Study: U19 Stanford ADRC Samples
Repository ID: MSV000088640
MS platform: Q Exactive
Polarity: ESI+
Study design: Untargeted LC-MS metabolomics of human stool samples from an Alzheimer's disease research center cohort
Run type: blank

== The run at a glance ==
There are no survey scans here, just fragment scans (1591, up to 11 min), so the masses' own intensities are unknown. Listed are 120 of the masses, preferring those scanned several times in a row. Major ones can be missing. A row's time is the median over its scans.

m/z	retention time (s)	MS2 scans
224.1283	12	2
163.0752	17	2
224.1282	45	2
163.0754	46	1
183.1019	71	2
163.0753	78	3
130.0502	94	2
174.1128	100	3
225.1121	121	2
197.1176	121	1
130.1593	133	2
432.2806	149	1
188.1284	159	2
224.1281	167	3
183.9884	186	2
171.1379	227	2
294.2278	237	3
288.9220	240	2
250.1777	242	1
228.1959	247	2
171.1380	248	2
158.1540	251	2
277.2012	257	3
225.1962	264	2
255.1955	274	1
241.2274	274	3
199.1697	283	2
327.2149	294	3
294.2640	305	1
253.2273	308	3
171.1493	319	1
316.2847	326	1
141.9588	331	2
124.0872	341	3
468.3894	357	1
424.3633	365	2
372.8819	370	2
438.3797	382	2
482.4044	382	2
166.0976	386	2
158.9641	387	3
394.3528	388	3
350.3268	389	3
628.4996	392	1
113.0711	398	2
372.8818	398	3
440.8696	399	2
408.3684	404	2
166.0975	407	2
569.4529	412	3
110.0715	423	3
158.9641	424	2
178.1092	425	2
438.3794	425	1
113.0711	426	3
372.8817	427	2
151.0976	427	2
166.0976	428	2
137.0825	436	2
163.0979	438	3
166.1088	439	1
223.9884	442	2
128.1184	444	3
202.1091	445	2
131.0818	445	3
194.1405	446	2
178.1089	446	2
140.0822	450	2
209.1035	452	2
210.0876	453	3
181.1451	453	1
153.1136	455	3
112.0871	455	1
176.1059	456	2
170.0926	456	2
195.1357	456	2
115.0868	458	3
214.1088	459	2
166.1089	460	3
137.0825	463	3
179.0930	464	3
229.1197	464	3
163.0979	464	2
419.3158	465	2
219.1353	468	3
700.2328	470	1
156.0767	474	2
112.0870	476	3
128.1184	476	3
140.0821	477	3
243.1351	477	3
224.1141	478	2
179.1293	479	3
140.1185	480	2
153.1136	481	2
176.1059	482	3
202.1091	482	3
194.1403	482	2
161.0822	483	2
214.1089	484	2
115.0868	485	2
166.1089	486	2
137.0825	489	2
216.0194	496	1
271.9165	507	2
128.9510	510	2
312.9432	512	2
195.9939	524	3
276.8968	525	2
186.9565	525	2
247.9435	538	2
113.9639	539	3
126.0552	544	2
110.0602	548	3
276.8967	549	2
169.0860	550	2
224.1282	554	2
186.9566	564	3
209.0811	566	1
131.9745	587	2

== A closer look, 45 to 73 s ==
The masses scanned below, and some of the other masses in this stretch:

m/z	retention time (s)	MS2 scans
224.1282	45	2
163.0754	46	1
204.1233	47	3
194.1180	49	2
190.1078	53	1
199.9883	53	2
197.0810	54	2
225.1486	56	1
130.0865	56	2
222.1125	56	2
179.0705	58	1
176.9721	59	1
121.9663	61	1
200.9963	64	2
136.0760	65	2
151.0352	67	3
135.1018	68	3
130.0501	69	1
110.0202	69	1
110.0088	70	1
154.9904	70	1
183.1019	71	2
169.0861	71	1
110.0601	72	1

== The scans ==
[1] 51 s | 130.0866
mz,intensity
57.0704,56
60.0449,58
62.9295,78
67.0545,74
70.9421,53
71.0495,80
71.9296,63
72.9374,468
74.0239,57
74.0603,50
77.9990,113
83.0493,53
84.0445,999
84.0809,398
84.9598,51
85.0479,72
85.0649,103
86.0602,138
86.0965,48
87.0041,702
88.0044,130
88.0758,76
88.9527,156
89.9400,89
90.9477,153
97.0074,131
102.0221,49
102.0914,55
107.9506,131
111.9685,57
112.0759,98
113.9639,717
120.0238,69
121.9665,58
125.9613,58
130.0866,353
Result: Likely formula C6H11NO2 ([M+H]+, ion C6H12NO2+).

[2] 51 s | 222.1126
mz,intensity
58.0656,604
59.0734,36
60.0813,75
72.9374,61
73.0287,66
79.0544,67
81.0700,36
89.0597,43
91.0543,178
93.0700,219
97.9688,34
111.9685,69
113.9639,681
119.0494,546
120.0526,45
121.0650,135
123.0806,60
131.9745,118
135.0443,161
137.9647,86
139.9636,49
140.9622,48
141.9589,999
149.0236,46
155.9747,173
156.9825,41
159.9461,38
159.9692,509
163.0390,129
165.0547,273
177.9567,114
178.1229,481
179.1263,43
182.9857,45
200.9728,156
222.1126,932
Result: Ion formula probably C12H16NO3+.

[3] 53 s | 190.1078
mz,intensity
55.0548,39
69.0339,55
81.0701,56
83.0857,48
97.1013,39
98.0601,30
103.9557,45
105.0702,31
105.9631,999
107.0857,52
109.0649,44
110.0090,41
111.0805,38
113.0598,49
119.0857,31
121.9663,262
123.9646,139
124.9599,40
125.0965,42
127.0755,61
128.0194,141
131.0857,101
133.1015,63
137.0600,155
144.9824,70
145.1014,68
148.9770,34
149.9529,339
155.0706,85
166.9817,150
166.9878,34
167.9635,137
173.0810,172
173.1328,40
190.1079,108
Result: Ion formula probably C8H16NO4+. Some main peaks are unassigned, so the spectrum may be mixed.

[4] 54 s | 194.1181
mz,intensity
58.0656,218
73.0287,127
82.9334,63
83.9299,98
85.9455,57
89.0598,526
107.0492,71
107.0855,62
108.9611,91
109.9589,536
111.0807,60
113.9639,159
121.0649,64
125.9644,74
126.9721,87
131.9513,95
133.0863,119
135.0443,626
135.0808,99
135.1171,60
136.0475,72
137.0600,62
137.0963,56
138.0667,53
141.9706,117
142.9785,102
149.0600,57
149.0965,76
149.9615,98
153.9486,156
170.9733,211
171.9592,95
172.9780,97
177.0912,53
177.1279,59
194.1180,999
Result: Ion formula probably C11H16NO2+.

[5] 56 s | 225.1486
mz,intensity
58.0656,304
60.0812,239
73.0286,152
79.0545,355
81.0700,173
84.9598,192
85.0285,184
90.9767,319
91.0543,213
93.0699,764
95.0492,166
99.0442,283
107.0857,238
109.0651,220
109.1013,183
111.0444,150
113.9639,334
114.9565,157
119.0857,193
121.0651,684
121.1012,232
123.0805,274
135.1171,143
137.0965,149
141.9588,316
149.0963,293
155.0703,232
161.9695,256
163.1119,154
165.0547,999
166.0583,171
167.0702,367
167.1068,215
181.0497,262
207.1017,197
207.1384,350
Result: Composition C13H21O3+; not identified further.
Annotated peaks:
- 73.0286 C3H5O2+
- 79.0545 C6H7+
- 81.0700 C6H9+
- 85.0285 C4H5O2+
- 91.0543 C7H7+
- 93.0699 C7H9+
- 95.0492 C6H7O+
- 99.0442 C5H7O2+
- 107.0857 C8H11+
- 109.0651 C7H9O+
- 109.1013 C8H13+
- 111.0444 C6H7O2+
- 119.0857 C9H11+
- 121.0651 C8H9O+
- 121.1012 C9H13+
- 123.0805 C8H11O+
- 135.1171 C10H15+
- 137.0965 C9H13O+
- 149.0963 C10H13O+
- 155.0703 C8H11O3+
- 163.1119 C11H15O+
- 167.0702 C9H11O3+
- 167.1068 C10H15O2+
- 207.1384 C13H19O2+

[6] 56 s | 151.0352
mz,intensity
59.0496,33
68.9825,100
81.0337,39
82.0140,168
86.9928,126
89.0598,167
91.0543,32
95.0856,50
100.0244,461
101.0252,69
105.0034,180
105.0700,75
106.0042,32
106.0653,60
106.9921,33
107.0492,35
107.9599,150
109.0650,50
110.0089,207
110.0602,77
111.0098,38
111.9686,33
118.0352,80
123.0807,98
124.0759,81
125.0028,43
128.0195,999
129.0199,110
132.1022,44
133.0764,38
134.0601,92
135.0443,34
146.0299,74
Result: Probably not a sample metabolite as such: magnesium adduct ion, MgC5H7N2O2+.

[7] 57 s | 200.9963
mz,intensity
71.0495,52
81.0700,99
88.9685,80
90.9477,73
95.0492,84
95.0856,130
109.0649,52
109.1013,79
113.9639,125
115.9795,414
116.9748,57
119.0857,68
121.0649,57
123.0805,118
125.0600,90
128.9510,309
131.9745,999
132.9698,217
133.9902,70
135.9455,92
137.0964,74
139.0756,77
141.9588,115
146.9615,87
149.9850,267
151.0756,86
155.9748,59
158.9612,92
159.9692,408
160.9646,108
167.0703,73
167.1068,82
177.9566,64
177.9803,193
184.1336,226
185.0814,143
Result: Reads as inorganic or metal-containing ion.

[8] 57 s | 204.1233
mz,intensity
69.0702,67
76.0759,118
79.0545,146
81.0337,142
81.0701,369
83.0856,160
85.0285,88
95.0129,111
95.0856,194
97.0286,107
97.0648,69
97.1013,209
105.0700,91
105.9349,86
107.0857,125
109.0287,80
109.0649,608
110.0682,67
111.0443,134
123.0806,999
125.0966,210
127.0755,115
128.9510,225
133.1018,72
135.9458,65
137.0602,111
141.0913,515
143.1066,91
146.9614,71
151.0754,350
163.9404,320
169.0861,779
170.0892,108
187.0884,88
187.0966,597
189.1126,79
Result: Composition C9H18NO4+; not identified further.
Annotated peaks:
- 69.0702 C5H9+
- 79.0545 C6H7+
- 81.0337 C5H5O+
- 81.0701 C6H9+
- 83.0856 C6H11+
- 85.0285 C4H5O2+
- 95.0129 C5H3O2+
- 95.0856 C7H11+
- 97.0286 C5H5O2+
- 97.0648 C6H9O+
- 97.1013 C7H13+
- 105.0700 C8H9+
- 107.0857 C8H11+
- 109.0287 C6H5O2+
- 109.0649 C7H9O+
- 111.0443 C6H7O2+
- 123.0806 C8H11O+
- 125.0966 C8H13O+
- 127.0755 C7H11O2+
- 137.0602 C8H9O2+
- 141.0913 C8H13O2+
- 143.1066 C8H15O2+
- 151.0754 C9H11O2+
- 169.0861 C9H13O3+
- 187.0966 C9H15O4+

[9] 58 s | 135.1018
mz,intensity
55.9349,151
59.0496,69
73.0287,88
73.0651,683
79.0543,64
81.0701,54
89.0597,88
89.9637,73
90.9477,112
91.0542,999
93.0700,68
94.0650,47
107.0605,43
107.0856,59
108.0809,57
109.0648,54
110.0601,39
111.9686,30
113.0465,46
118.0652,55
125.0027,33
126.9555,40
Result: Likely formula C6H14O3 ([M+H]+, ion C6H15O3+).

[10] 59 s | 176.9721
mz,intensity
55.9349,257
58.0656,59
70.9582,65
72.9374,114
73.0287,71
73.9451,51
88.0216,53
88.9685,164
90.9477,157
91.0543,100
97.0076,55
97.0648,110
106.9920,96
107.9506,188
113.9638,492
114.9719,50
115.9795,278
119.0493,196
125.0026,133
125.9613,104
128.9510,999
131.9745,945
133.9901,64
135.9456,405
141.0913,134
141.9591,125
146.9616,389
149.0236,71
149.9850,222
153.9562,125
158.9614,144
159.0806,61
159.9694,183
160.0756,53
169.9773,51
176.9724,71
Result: Reads as inorganic or metal-containing ion.

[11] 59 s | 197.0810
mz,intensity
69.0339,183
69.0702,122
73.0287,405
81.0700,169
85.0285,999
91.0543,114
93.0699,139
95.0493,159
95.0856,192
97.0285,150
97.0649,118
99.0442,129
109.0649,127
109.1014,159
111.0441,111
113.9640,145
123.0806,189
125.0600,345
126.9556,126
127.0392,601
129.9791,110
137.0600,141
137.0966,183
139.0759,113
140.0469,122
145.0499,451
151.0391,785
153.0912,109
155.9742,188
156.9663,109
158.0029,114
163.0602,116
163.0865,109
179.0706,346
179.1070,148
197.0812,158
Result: Level 4: C10H12O4 | [M+H]+.
Annotated peaks:
- 69.0339 C4H5O+
- 69.0702 C5H9+
- 73.0287 C3H5O2+
- 81.0700 C6H9+
- 85.0285 C4H5O2+
- 91.0543 C7H7+
- 93.0699 C7H9+
- 95.0493 C6H7O+
- 95.0856 C7H11+
- 97.0285 C5H5O2+
- 97.0649 C6H9O+
- 99.0442 C5H7O2+
- 109.0649 C7H9O+
- 109.1014 C8H13+
- 111.0441 C6H7O2+
- 123.0806 C8H11O+
- 125.0600 C7H9O2+
- 127.0392 C6H7O3+
- 137.0600 C8H9O2+
- 139.0759 C8H11O2+
- 140.0469 C7H8O3+•
- 145.0499 C6H9O4+
- 151.0391 C8H7O3+
- 153.0912 C9H13O2+
- 179.0706 C10H11O3+
- 197.0812 precursor

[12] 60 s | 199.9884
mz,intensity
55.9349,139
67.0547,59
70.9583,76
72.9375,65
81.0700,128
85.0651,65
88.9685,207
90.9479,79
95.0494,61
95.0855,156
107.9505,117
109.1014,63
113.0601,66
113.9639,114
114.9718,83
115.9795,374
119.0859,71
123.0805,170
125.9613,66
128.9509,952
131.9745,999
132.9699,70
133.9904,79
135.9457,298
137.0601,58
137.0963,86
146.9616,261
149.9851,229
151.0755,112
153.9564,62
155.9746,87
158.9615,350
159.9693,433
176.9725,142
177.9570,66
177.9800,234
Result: Reads as inorganic or metal-containing ion.

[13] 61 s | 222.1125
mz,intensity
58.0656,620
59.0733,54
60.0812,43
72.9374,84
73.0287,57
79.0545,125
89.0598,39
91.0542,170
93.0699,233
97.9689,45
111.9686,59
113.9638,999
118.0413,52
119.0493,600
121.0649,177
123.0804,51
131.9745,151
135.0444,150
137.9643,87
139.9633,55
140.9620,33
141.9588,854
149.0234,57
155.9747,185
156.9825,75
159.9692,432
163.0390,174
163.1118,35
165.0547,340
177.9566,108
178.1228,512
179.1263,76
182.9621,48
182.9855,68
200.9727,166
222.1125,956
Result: Ion formula probably C12H16NO3+.
Annotated peaks:
- 58.0656 C3H8N+
- 60.0812 C3H10N+
- 73.0287 C3H5O2+
- 79.0545 C6H7+
- 91.0542 C7H7+
- 93.0699 C7H9+
- 119.0493 C8H7O+
- 121.0649 C8H9O+
- 123.0804 C8H11O+
- 135.0444 C8H7O2+
- 149.0234 C8H5O3+
- 163.0390 C9H7O3+
- 165.0547 C9H9O3+
- 178.1228 C11H16NO+
- 222.1125 precursor

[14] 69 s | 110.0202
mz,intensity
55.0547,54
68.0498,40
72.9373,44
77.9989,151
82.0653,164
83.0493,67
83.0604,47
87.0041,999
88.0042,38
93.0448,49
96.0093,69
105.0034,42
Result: Reads as inorganic or metal-containing ion. A better scan would help confirm this.

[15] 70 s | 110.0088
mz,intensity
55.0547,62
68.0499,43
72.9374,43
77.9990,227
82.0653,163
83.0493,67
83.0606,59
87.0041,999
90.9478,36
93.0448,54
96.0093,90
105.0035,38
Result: Probably not a sample metabolite as such: magnesium adduct ion, MgC3H4NO2+.

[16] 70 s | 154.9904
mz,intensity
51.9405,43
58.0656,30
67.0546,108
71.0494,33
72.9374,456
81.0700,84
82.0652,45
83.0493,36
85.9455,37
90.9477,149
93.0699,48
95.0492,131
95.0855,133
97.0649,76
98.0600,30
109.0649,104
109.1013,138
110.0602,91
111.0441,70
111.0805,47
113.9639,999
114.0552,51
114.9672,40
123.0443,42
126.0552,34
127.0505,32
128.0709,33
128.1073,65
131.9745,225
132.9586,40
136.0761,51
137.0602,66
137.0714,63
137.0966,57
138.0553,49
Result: Probably not a sample metabolite as such: iron adduct ion, FeC4H7N2O+.

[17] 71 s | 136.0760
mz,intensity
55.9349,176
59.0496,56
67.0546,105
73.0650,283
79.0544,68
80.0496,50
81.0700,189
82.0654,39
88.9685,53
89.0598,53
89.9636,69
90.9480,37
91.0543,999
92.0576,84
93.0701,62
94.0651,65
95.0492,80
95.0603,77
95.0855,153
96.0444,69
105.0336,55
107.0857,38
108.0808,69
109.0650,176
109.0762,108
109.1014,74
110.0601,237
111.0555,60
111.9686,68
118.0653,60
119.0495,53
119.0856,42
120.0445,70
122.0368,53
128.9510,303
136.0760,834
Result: Composition C8H10NO+; not identified further.
Annotated peaks:
- 59.0496 C3H7O+
- 67.0546 C5H7+
- 79.0544 C6H7+
- 80.0496 C5H6N+
- 81.0700 C6H9+
- 91.0543 C7H7+
- 93.0701 C7H9+
- 94.0651 C6H8N+
- 95.0492 C6H7O+
- 96.0444 C5H6NO+
- 105.0336 C7H5O+
- 108.0808 C7H10N+
- 109.0650 C7H9O+
- 110.0601 C6H8NO+
- 118.0653 C8H8N+
- 119.0495 C8H7O+
- 120.0445 C7H6NO+
- 136.0760 precursor

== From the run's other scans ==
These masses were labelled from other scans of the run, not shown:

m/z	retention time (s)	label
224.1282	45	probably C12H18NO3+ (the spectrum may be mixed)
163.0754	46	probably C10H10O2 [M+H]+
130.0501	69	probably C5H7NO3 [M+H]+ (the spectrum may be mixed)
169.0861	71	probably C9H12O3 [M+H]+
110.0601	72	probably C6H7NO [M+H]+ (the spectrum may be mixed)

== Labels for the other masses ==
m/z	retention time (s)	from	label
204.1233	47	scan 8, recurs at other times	C9H18NO4+ (perhaps background, or a peak's tail)
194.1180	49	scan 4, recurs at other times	tentatively C11H16NO2+ (perhaps background, or a peak's tail)
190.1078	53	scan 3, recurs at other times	tentatively C8H16NO4+ (the spectrum may be mixed) (perhaps background, or a peak's tail)
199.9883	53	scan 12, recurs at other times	probably an inorganic or metal-containing ion (perhaps background, or a peak's tail)
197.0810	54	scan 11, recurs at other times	probably C10H12O4 [M+H]+ (perhaps background, or a peak's tail)
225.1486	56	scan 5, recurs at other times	C13H21O3+ (perhaps background, or a peak's tail)
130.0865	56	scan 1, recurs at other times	probably C6H11NO2 [M+H]+ (perhaps background, or a peak's tail)
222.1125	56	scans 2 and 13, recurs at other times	tentatively C12H16NO3+ (perhaps background, or a peak's tail)
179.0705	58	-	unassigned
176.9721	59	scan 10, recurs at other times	probably an inorganic or metal-containing ion (perhaps background, or a peak's tail)
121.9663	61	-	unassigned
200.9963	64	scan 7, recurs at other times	probably an inorganic or metal-containing ion (perhaps background, or a peak's tail)
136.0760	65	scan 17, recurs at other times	C8H10NO+ (perhaps background, or a peak's tail)
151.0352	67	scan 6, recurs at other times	probably a magnesium adduct ion (perhaps background, or a peak's tail)
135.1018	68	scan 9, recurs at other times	probably C6H14O3 [M+H]+ (perhaps background, or a peak's tail)
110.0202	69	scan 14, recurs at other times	probably an inorganic or metal-containing ion (perhaps background, or a peak's tail)
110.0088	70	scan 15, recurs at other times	probably a magnesium adduct ion (perhaps background, or a peak's tail)
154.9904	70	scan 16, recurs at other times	probably an iron adduct ion (perhaps background, or a peak's tail)
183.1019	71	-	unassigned